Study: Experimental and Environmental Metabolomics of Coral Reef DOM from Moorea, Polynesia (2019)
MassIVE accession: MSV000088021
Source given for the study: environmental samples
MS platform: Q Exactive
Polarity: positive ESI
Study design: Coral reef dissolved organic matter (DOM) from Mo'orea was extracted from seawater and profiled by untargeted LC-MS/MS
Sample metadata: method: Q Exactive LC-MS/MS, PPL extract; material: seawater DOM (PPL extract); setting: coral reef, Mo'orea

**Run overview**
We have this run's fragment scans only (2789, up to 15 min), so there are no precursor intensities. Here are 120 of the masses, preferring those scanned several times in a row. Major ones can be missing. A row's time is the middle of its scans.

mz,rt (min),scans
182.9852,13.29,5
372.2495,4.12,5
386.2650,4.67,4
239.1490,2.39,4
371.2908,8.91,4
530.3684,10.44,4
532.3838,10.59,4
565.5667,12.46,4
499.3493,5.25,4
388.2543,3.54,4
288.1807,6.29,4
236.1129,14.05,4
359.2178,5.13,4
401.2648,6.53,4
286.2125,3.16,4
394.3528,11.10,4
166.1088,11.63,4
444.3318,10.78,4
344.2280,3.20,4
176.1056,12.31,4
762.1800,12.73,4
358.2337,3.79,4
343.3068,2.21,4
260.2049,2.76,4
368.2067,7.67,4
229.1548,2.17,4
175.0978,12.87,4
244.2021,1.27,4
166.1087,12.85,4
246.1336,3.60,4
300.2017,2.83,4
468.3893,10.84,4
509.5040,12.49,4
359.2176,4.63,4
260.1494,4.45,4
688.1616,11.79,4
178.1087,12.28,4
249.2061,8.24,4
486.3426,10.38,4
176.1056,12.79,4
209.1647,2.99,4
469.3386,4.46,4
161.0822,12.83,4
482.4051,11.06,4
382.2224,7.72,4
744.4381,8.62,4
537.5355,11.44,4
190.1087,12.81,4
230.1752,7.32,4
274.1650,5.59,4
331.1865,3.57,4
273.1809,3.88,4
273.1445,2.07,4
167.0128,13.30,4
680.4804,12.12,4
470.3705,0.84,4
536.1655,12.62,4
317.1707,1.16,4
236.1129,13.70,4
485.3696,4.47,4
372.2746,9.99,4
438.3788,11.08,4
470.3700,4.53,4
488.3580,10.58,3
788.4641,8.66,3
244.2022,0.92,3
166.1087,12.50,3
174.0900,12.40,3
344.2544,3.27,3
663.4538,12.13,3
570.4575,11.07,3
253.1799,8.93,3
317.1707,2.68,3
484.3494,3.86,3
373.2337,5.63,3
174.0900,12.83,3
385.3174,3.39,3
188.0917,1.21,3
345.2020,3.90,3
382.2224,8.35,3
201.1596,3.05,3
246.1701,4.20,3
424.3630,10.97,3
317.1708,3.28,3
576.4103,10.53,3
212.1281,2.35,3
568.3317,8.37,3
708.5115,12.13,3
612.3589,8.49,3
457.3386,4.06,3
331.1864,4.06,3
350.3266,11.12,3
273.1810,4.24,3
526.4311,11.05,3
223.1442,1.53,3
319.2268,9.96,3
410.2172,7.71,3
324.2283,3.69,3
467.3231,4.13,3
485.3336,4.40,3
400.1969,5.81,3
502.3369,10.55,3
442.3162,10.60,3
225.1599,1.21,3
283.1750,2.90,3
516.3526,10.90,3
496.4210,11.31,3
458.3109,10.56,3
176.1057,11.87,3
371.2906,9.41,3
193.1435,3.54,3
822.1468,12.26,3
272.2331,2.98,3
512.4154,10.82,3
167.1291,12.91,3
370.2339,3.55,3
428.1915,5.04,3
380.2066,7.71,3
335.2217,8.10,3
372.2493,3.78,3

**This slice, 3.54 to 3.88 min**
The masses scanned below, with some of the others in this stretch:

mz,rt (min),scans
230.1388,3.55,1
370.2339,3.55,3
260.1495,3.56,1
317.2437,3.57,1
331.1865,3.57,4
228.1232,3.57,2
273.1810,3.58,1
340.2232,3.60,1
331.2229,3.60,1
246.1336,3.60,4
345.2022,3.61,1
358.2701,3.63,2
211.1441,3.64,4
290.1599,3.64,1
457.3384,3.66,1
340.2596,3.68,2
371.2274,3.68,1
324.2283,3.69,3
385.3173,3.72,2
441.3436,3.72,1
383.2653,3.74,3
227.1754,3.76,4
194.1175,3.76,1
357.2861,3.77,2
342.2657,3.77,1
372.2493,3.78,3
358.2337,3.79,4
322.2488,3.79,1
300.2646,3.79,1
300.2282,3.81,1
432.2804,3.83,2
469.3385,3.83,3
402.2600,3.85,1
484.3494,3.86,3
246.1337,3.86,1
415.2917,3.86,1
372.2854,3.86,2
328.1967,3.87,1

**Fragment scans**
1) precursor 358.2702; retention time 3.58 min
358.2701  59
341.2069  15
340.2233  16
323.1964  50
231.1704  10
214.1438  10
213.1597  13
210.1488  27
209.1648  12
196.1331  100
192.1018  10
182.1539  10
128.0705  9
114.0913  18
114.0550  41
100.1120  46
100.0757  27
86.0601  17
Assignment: Ion C18H36N3O4+, likely [M+H]+ of C18H35N3O4; structure open. A better scan would help confirm this.
Fragment ions:
  86.0601 = C4H8NO+
  100.0757 = C5H10NO+
  100.1120 = C6H14N+
  114.0550 = C5H8NO2+
  114.0913 = C6H12NO+
  128.0705 = C6H10NO2+
  182.1539 = C11H20NO+
  192.1018 = C11H14NO2+
  196.1331 = C11H18NO2+
  209.1648 = C12H21N2O+
  210.1488 = C12H20NO2+
  213.1597 = C11H21N2O2+
  214.1438 = C11H20NO3+
  231.1704 = C11H23N2O3+
  358.2701 = C18H36N3O4+ (precursor)
Chance of each structure for C18H35N3O4 [M+H]+:
  6-[6-(6-aminohexanoylamino)hexanoylamino]hexanoic acid, NCCCCCC(=O)NCCCCCC(=O)NCCCCCC(=O)O, p=0.44
  other, p=0.56

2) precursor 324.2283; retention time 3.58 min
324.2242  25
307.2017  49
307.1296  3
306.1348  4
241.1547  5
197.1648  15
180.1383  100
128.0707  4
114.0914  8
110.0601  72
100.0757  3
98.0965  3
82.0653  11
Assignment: The ion is C17H30N3O3+.
Fragment ions:
  82.0653 = C5H8N+
  110.0601 = C6H8NO+
  114.0914 = C6H12NO+
  128.0707 = C6H10NO2+
  180.1383 = C11H18NO+
  197.1648 = C11H21N2O+
  241.1547 = C12H21N2O3+
  307.2017 = C17H27N2O3+

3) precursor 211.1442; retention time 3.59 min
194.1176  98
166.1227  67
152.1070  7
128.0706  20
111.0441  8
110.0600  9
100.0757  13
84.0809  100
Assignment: The ion is C11H19N2O2+.
Fragment ions:
  84.0809 = C5H10N+
  100.0757 = C5H10NO+
  110.0600 = C6H8NO+
  111.0441 = C6H7O2+
  128.0706 = C6H10NO2+
  152.1070 = C9H14NO+
  166.1227 = C10H16NO+
  194.1176 = C11H16NO2+

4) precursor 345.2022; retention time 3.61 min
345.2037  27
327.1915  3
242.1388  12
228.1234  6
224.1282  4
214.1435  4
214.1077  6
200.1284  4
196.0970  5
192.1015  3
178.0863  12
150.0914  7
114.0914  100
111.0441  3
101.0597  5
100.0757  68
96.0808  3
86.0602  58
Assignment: Ion C16H29N2O6+, likely [M+H]+ of C16H28N2O6; structure open. Likely class: Carboxylic acids and derivatives.
Fragment ions:
  86.0602 = C4H8NO+
  100.0757 = C5H10NO+
  101.0597 = C5H9O2+
  114.0914 = C6H12NO+
  150.0914 = C9H12NO+
  178.0863 = C10H12NO2+
  196.0970 = C10H14NO3+
  214.1077 = C10H16NO4+
  214.1435 = C11H20NO3+
  228.1234 = C11H18NO4+
  242.1388 = C12H20NO4+
  345.2037 = C16H29N2O6+ (precursor)
Chance of each structure for C16H28N2O6 [M+H]+:
  O=C(O)CCCNC(=O)CCCCCCC(=O)NCCCC(=O)O, p=0.15
  O=C(O)CCCCCNC(=O)CCCCC(=O)NCCCC(=O)O (in silico), p=0.14
  other, p=0.71

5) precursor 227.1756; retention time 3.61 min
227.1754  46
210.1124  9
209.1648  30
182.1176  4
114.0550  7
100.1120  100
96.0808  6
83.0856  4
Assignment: The ion is C12H23N2O2+.
Fragment ions:
  96.0808 = C6H10N+
  100.1120 = C6H14N+
  114.0550 = C5H8NO2+
  182.1176 = C10H16NO2+
  209.1648 = C12H21N2O+
  227.1754 = C12H23N2O2+ (precursor)

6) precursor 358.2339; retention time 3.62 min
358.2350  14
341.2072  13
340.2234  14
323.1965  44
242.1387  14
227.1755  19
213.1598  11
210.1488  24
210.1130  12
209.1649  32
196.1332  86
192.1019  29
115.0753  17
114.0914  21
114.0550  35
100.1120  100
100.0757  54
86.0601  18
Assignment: Ion C17H32N3O5+, likely [M+H]+ of C17H31N3O5; structure open.
Fragment ions:
  86.0601 = C4H8NO+
  100.0757 = C5H10NO+
  100.1120 = C6H14N+
  114.0550 = C5H8NO2+
  114.0914 = C6H12NO+
  115.0753 = C6H11O2+
  192.1019 = C11H14NO2+
  196.1332 = C11H18NO2+
  209.1649 = C12H21N2O+
  210.1130 = C11H16NO3+
  210.1488 = C12H20NO2+
  213.1598 = C11H21N2O2+
  227.1755 = C12H23N2O2+
  242.1387 = C12H20NO4+
  323.1965 = C17H27N2O4+
  340.2234 = C17H30N3O4+
  341.2072 = C17H29N2O5+
  358.2350 = C17H32N3O5+ (precursor)

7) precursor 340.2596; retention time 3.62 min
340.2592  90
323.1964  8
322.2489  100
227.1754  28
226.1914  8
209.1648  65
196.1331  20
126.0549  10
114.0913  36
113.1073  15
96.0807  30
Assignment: The ion is C18H34N3O3+. Likely class: Lactams.
Fragment ions:
  96.0807 = C6H10N+
  113.1073 = C6H13N2+
  114.0913 = C6H12NO+
  126.0549 = C6H8NO2+
  196.1331 = C11H18NO2+
  209.1648 = C12H21N2O+
  226.1914 = C12H24N3O+
  227.1754 = C12H23N2O2+
  322.2489 = C18H32N3O2+
  340.2592 = C18H34N3O3+ (precursor)

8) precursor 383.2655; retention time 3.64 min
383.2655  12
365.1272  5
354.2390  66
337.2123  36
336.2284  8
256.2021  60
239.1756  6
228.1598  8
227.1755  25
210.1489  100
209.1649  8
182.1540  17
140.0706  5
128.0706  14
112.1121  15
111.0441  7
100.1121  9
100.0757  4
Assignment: Ion C19H35N4O4+, likely [M+H]+ of C19H34N4O4; structure open.
Fragment ions:
  100.0757 = C5H10NO+
  100.1121 = C6H14N+
  111.0441 = C6H7O2+
  112.1121 = C7H14N+
  128.0706 = C6H10NO2+
  140.0706 = C7H10NO2+
  182.1540 = C11H20NO+
  209.1649 = C12H21N2O+
  210.1489 = C12H20NO2+
  227.1755 = C12H23N2O2+
  228.1598 = C12H22NO3+
  239.1756 = C13H23N2O2+
  256.2021 = C13H26N3O2+
  336.2284 = C18H30N3O3+
  337.2123 = C18H29N2O4+
  354.2390 = C18H32N3O4+
  383.2655 = C19H35N4O4+ (precursor)

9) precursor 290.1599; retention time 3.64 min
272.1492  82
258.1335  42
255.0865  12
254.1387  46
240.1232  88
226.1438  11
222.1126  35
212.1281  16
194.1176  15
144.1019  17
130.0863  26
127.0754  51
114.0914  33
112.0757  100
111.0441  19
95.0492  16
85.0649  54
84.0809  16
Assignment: Ion C13H24NO6+, likely [M+H]+ of C13H23NO6; structure open.
Fragment ions:
  84.0809 = C5H10N+
  85.0649 = C5H9O+
  95.0492 = C6H7O+
  111.0441 = C6H7O2+
  112.0757 = C6H10NO+
  114.0914 = C6H12NO+
  127.0754 = C7H11O2+
  130.0863 = C6H12NO2+
  144.1019 = C7H14NO2+
  194.1176 = C11H16NO2+
  212.1281 = C11H18NO3+
  222.1126 = C12H16NO3+
  226.1438 = C12H20NO3+
  240.1232 = C12H18NO4+
  254.1387 = C13H20NO4+
  258.1335 = C12H20NO5+
  272.1492 = C13H22NO5+

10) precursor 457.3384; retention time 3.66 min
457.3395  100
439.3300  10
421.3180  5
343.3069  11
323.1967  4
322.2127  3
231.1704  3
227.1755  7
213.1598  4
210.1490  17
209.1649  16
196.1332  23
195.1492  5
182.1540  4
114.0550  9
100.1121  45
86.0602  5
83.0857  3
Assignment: Ion C23H45N4O5+, likely [M+H]+ of C23H44N4O5; structure open.
Fragment ions:
  83.0857 = C6H11+
  86.0602 = C4H8NO+
  100.1121 = C6H14N+
  114.0550 = C5H8NO2+
  182.1540 = C11H20NO+
  195.1492 = C11H19N2O+
  196.1332 = C11H18NO2+
  209.1649 = C12H21N2O+
  210.1490 = C12H20NO2+
  213.1598 = C11H21N2O2+
  227.1755 = C12H23N2O2+
  231.1704 = C11H23N2O3+
  343.3069 = C18H39N4O2+
  421.3180 = C23H41N4O3+
  457.3395 = C23H45N4O5+ (precursor)

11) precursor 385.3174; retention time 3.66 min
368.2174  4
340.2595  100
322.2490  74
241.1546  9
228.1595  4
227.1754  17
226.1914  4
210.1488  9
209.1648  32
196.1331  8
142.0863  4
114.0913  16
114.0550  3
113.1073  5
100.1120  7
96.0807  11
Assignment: Ion C20H41N4O3+, likely [M+H]+ of C20H40N4O3; structure open. Likely class: Carboxylic acids and derivatives. A better scan would help confirm this.
Fragment ions:
  96.0807 = C6H10N+
  100.1120 = C6H14N+
  113.1073 = C6H13N2+
  114.0913 = C6H12NO+
  196.1331 = C11H18NO2+
  209.1648 = C12H21N2O+
  210.1488 = C12H20NO2+
  226.1914 = C12H24N3O+
  227.1754 = C12H23N2O2+
  241.1546 = C12H21N2O3+
  322.2490 = C18H32N3O2+
  340.2595 = C18H34N3O3+
Chance of each structure for C20H40N4O3 [M+H]+:
  CC(=O)NCCCCCCNC(=O)CCCCC(=O)NCCCCCCN (in silico), p=0.17
  other, p=0.83

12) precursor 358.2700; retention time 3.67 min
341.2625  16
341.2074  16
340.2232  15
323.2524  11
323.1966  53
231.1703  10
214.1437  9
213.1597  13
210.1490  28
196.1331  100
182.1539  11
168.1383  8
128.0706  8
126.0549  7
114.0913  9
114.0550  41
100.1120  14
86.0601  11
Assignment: Ion C18H36N3O4+, likely [M+H]+ of C18H35N3O4; structure open. A better scan would help confirm this.
Fragment ions:
  86.0601 = C4H8NO+
  100.1120 = C6H14N+
  114.0550 = C5H8NO2+
  114.0913 = C6H12NO+
  126.0549 = C6H8NO2+
  128.0706 = C6H10NO2+
  168.1383 = C10H18NO+
  182.1539 = C11H20NO+
  196.1331 = C11H18NO2+
  210.1490 = C12H20NO2+
  213.1597 = C11H21N2O2+
  214.1437 = C11H20NO3+
  231.1703 = C11H23N2O3+
Chance of each structure for C18H35N3O4 [M+H]+:
  6-[6-(6-aminohexanoylamino)hexanoylamino]hexanoic acid, NCCCCCC(=O)NCCCCCC(=O)NCCCCCC(=O)O, p=0.47
  other, p=0.53

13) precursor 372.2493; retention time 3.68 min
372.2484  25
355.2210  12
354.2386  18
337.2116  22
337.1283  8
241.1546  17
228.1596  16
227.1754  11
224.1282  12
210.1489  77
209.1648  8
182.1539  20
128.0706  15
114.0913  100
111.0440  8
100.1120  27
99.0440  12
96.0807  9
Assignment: Ion C18H34N3O5+, likely [M+H]+ of C18H33N3O5; structure open.
Fragment ions:
  96.0807 = C6H10N+
  99.0440 = C5H7O2+
  100.1120 = C6H14N+
  111.0440 = C6H7O2+
  114.0913 = C6H12NO+
  128.0706 = C6H10NO2+
  182.1539 = C11H20NO+
  209.1648 = C12H21N2O+
  210.1489 = C12H20NO2+
  224.1282 = C12H18NO3+
  227.1754 = C12H23N2O2+
  228.1596 = C12H22NO3+
  241.1546 = C12H21N2O3+
  337.2116 = C18H29N2O4+
  354.2386 = C18H32N3O4+
  372.2484 = C18H34N3O5+ (precursor)

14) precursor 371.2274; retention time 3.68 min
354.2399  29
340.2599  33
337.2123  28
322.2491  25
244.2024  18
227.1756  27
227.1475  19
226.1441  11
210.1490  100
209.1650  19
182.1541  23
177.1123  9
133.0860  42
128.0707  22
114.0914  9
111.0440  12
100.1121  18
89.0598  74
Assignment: The ion is C16H35O9+. Some main peaks are unassigned, so the spectrum may be mixed.

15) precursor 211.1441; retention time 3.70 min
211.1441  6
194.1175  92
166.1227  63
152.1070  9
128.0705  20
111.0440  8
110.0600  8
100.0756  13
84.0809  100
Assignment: Ion C11H19N2O2+, likely [M+H]+ of C11H18N2O2; structure open.
Fragment ions:
  84.0809 = C5H10N+
  100.0756 = C5H10NO+
  110.0600 = C6H8NO+
  111.0440 = C6H7O2+
  128.0705 = C6H10NO2+
  152.1070 = C9H14NO+
  166.1227 = C10H16NO+
  194.1175 = C11H16NO2+
  211.1441 = C11H19N2O2+ (precursor)

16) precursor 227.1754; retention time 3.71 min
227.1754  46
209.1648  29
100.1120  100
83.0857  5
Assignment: The ion is C12H23N2O2+.
Fragment ions:
  83.0857 = C6H11+
  100.1120 = C6H14N+
  209.1648 = C12H21N2O+
  227.1754 = C12H23N2O2+ (precursor)

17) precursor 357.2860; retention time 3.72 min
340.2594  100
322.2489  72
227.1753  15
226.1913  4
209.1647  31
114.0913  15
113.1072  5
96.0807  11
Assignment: The ion is C18H37N4O3+.
Fragment ions:
  96.0807 = C6H10N+
  113.1072 = C6H13N2+
  114.0913 = C6H12NO+
  209.1647 = C12H21N2O+
  227.1753 = C12H23N2O2+
  322.2489 = C18H32N3O2+
  340.2594 = C18H34N3O3+
Chance of each structure:
  O=C1CCCCCNC(=O)CCCCCNC(=O)CCCCCN1 as [M+NH4]+, p=0.22
  NCCCCCC(=O)NCCCCCC(=O)NCCCCCC(N)=O as [M+H]+ (in silico), p=0.05
  other, p=0.73

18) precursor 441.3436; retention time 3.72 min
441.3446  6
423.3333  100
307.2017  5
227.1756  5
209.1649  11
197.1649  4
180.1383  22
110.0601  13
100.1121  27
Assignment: Ion C23H45N4O4+, likely [M+H]+ of C23H44N4O4; structure open.
Fragment ions:
  100.1121 = C6H14N+
  110.0601 = C6H8NO+
  180.1383 = C11H18NO+
  209.1649 = C12H21N2O+
  227.1756 = C12H23N2O2+
  423.3333 = C23H43N4O3+
  441.3446 = C23H45N4O4+ (precursor)

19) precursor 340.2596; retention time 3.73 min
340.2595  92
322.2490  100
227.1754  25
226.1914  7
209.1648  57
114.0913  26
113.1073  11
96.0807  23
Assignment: The ion is C18H34N3O3+. Likely class: Lactams.
Fragment ions:
  96.0807 = C6H10N+
  113.1073 = C6H13N2+
  114.0913 = C6H12NO+
  209.1648 = C12H21N2O+
  226.1914 = C12H24N3O+
  227.1754 = C12H23N2O2+
  322.2490 = C18H32N3O2+
  340.2595 = C18H34N3O3+ (precursor)

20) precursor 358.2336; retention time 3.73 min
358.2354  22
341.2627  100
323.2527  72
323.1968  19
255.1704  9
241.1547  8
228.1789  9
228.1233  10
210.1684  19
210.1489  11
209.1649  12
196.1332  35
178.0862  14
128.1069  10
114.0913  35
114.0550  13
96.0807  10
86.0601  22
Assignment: The ion is C17H32N3O5+. A better scan would help confirm this.

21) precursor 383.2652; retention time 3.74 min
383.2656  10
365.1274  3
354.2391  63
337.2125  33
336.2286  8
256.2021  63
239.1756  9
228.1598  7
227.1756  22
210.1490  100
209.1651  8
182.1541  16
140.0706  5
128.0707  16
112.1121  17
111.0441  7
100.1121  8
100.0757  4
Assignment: Ion C19H35N4O4+, likely [M+H]+ of C19H34N4O4; structure open.
Fragment ions:
  100.1121 = C6H14N+
  111.0441 = C6H7O2+
  112.1121 = C7H14N+
  128.0707 = C6H10NO2+
  140.0706 = C7H10NO2+
  182.1541 = C11H20NO+
  209.1651 = C12H21N2O+
  210.1490 = C12H20NO2+
  227.1756 = C12H23N2O2+
  228.1598 = C12H22NO3+
  239.1756 = C13H23N2O2+
  256.2021 = C13H26N3O2+
  336.2286 = C18H30N3O3+
  337.2125 = C18H29N2O4+
  354.2391 = C18H32N3O4+
  383.2656 = C19H35N4O4+ (precursor)

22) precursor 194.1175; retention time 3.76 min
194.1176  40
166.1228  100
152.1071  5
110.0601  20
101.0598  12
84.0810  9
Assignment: The ion is C11H16NO2+.
Fragment ions:
  84.0810 = C5H10N+
  101.0598 = C5H9O2+
  110.0601 = C6H8NO+
  152.1071 = C9H14NO+
  166.1228 = C10H16NO+
  194.1176 = C11H16NO2+ (precursor)

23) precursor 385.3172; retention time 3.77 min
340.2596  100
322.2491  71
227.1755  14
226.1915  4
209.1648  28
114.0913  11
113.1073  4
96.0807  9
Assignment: Precursor loses C2H7N to 340.2596. Candidate ion formulas, none certain: C20H41N4O3+ 0.82. The first would be C20H40N4O3 as [M+H]+. Under C20H41N4O3+: assigned product ions: 340.2596 C18H34N3O3+, 322.2491 C18H32N3O2+, 227.1755 C12H23N2O2+, 209.1648 C12H21N2O+, 114.0913 C6H12NO+, 96.0807 C6H10N+.

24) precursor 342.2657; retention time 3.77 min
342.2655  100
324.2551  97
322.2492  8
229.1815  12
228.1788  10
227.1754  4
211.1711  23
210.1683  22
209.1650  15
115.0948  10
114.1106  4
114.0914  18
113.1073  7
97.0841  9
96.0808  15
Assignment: Precursor loses H2O to 324.2551. Fragments with one fitting formula: 114.0914 C6H12NO+, 113.1073 C6H13N2+, 96.0808 C6H10N+.

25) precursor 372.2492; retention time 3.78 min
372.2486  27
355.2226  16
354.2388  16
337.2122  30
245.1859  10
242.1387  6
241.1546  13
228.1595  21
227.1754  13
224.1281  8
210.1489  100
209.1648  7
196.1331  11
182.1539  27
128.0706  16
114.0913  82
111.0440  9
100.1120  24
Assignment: Ion C18H34N3O5+, likely [M+H]+ of C18H33N3O5; structure open.
Fragment ions:
  100.1120 = C6H14N+
  111.0440 = C6H7O2+
  114.0913 = C6H12NO+
  128.0706 = C6H10NO2+
  182.1539 = C11H20NO+
  196.1331 = C11H18NO2+
  209.1648 = C12H21N2O+
  210.1489 = C12H20NO2+
  224.1281 = C12H18NO3+
  227.1754 = C12H23N2O2+
  228.1595 = C12H22NO3+
  241.1546 = C12H21N2O3+
  242.1387 = C12H20NO4+
  245.1859 = C12H25N2O3+
  337.2122 = C18H29N2O4+
  354.2388 = C18H32N3O4+
  355.2226 = C18H31N2O5+
  372.2486 = C18H34N3O5+ (precursor)

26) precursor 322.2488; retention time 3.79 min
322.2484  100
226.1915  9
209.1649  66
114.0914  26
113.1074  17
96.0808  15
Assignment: Tentative composition C18H32N3O2+.
Fragment ions:
  96.0808 = C6H10N+
  113.1074 = C6H13N2+
  114.0914 = C6H12NO+
  209.1649 = C12H21N2O+
  226.1915 = C12H24N3O+
  322.2484 = C18H32N3O2+ (precursor)

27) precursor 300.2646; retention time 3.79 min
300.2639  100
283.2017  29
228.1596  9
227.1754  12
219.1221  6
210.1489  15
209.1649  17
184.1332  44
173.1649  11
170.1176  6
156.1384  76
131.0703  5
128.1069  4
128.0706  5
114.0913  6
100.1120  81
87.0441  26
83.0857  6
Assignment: Ion C16H34N3O2+, likely [M+H]+ of C16H33N3O2; structure open.
Fragment ions:
  83.0857 = C6H11+
  87.0441 = C4H7O2+
  100.1120 = C6H14N+
  114.0913 = C6H12NO+
  128.0706 = C6H10NO2+
  128.1069 = C7H14NO+
  156.1384 = C9H18NO+
  170.1176 = C9H16NO2+
  173.1649 = C9H21N2O+
  184.1332 = C10H18NO2+
  227.1754 = C12H23N2O2+
  300.2639 = C16H34N3O2+ (precursor)

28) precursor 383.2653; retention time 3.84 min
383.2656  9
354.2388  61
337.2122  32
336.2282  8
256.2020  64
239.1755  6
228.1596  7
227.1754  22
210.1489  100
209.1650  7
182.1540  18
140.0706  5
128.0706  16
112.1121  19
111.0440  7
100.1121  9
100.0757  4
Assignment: Ion C19H35N4O4+, likely [M+H]+ of C19H34N4O4; structure open.
Fragment ions:
  100.1121 = C6H14N+
  111.0440 = C6H7O2+
  112.1121 = C7H14N+
  128.0706 = C6H10NO2+
  140.0706 = C7H10NO2+
  182.1540 = C11H20NO+
  209.1650 = C12H21N2O+
  210.1489 = C12H20NO2+
  227.1754 = C12H23N2O2+
  228.1596 = C12H22NO3+
  239.1755 = C13H23N2O2+
  256.2020 = C13H26N3O2+
  336.2282 = C18H30N3O3+
  337.2122 = C18H29N2O4+
  354.2388 = C18H32N3O4+
  383.2656 = C19H35N4O4+ (precursor)

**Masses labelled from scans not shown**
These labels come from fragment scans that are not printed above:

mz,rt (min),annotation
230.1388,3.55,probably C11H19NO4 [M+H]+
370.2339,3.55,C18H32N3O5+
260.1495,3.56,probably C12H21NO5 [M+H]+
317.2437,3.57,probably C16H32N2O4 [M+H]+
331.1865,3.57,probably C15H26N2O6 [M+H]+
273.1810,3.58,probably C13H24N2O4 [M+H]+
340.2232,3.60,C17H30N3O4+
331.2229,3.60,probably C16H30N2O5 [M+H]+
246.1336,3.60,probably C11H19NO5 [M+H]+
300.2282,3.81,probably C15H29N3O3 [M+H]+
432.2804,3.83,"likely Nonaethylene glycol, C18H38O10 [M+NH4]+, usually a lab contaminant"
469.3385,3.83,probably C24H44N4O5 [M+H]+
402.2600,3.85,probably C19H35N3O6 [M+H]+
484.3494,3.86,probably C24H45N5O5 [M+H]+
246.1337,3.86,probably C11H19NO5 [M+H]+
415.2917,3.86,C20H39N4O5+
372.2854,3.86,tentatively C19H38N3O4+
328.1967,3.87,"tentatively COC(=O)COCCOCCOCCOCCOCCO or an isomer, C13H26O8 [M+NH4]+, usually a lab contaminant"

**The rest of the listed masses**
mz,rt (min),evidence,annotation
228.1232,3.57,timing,probably [M+H-H2O]+ of the molecule that gives 246.1336 (C11H19NO5)
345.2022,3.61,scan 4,probably C16H28N2O6 [M+H]+
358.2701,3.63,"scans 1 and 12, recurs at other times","probably C18H35N3O4 [M+H]+ (perhaps background, or a peak's tail)"
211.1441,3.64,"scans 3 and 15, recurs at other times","probably C11H18N2O2 [M+H]+ (perhaps background, or a peak's tail)"
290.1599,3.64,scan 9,probably C13H23NO6 [M+H]+
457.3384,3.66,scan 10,probably C23H44N4O5 [M+H]+
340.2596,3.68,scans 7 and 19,C18H34N3O3+
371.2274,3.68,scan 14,probably C16H35O9+ (the spectrum may be mixed)
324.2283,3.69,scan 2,C17H30N3O3+
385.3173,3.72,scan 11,probably C20H40N4O3 [M+H]+
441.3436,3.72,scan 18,probably C23H44N4O4 [M+H]+
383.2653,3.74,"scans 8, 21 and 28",probably C19H34N4O4 [M+H]+
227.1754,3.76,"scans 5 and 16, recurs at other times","C12H23N2O2+ (perhaps background, or a peak's tail)"
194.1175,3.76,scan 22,C11H16NO2+
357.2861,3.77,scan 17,C18H37N4O3+
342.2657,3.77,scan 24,unknown
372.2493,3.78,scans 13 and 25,probably C18H33N3O5 [M+H]+
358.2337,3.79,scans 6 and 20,probably C17H31N3O5 [M+H]+
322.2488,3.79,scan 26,tentatively C18H32N3O2+
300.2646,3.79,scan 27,probably C16H33N3O2 [M+H]+

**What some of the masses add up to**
- At 3.60 min, 2 masses probably come from one molecule, C11H19NO5: 246.1336 [M+H]+ and 228.1232 [M+H-H2O]+.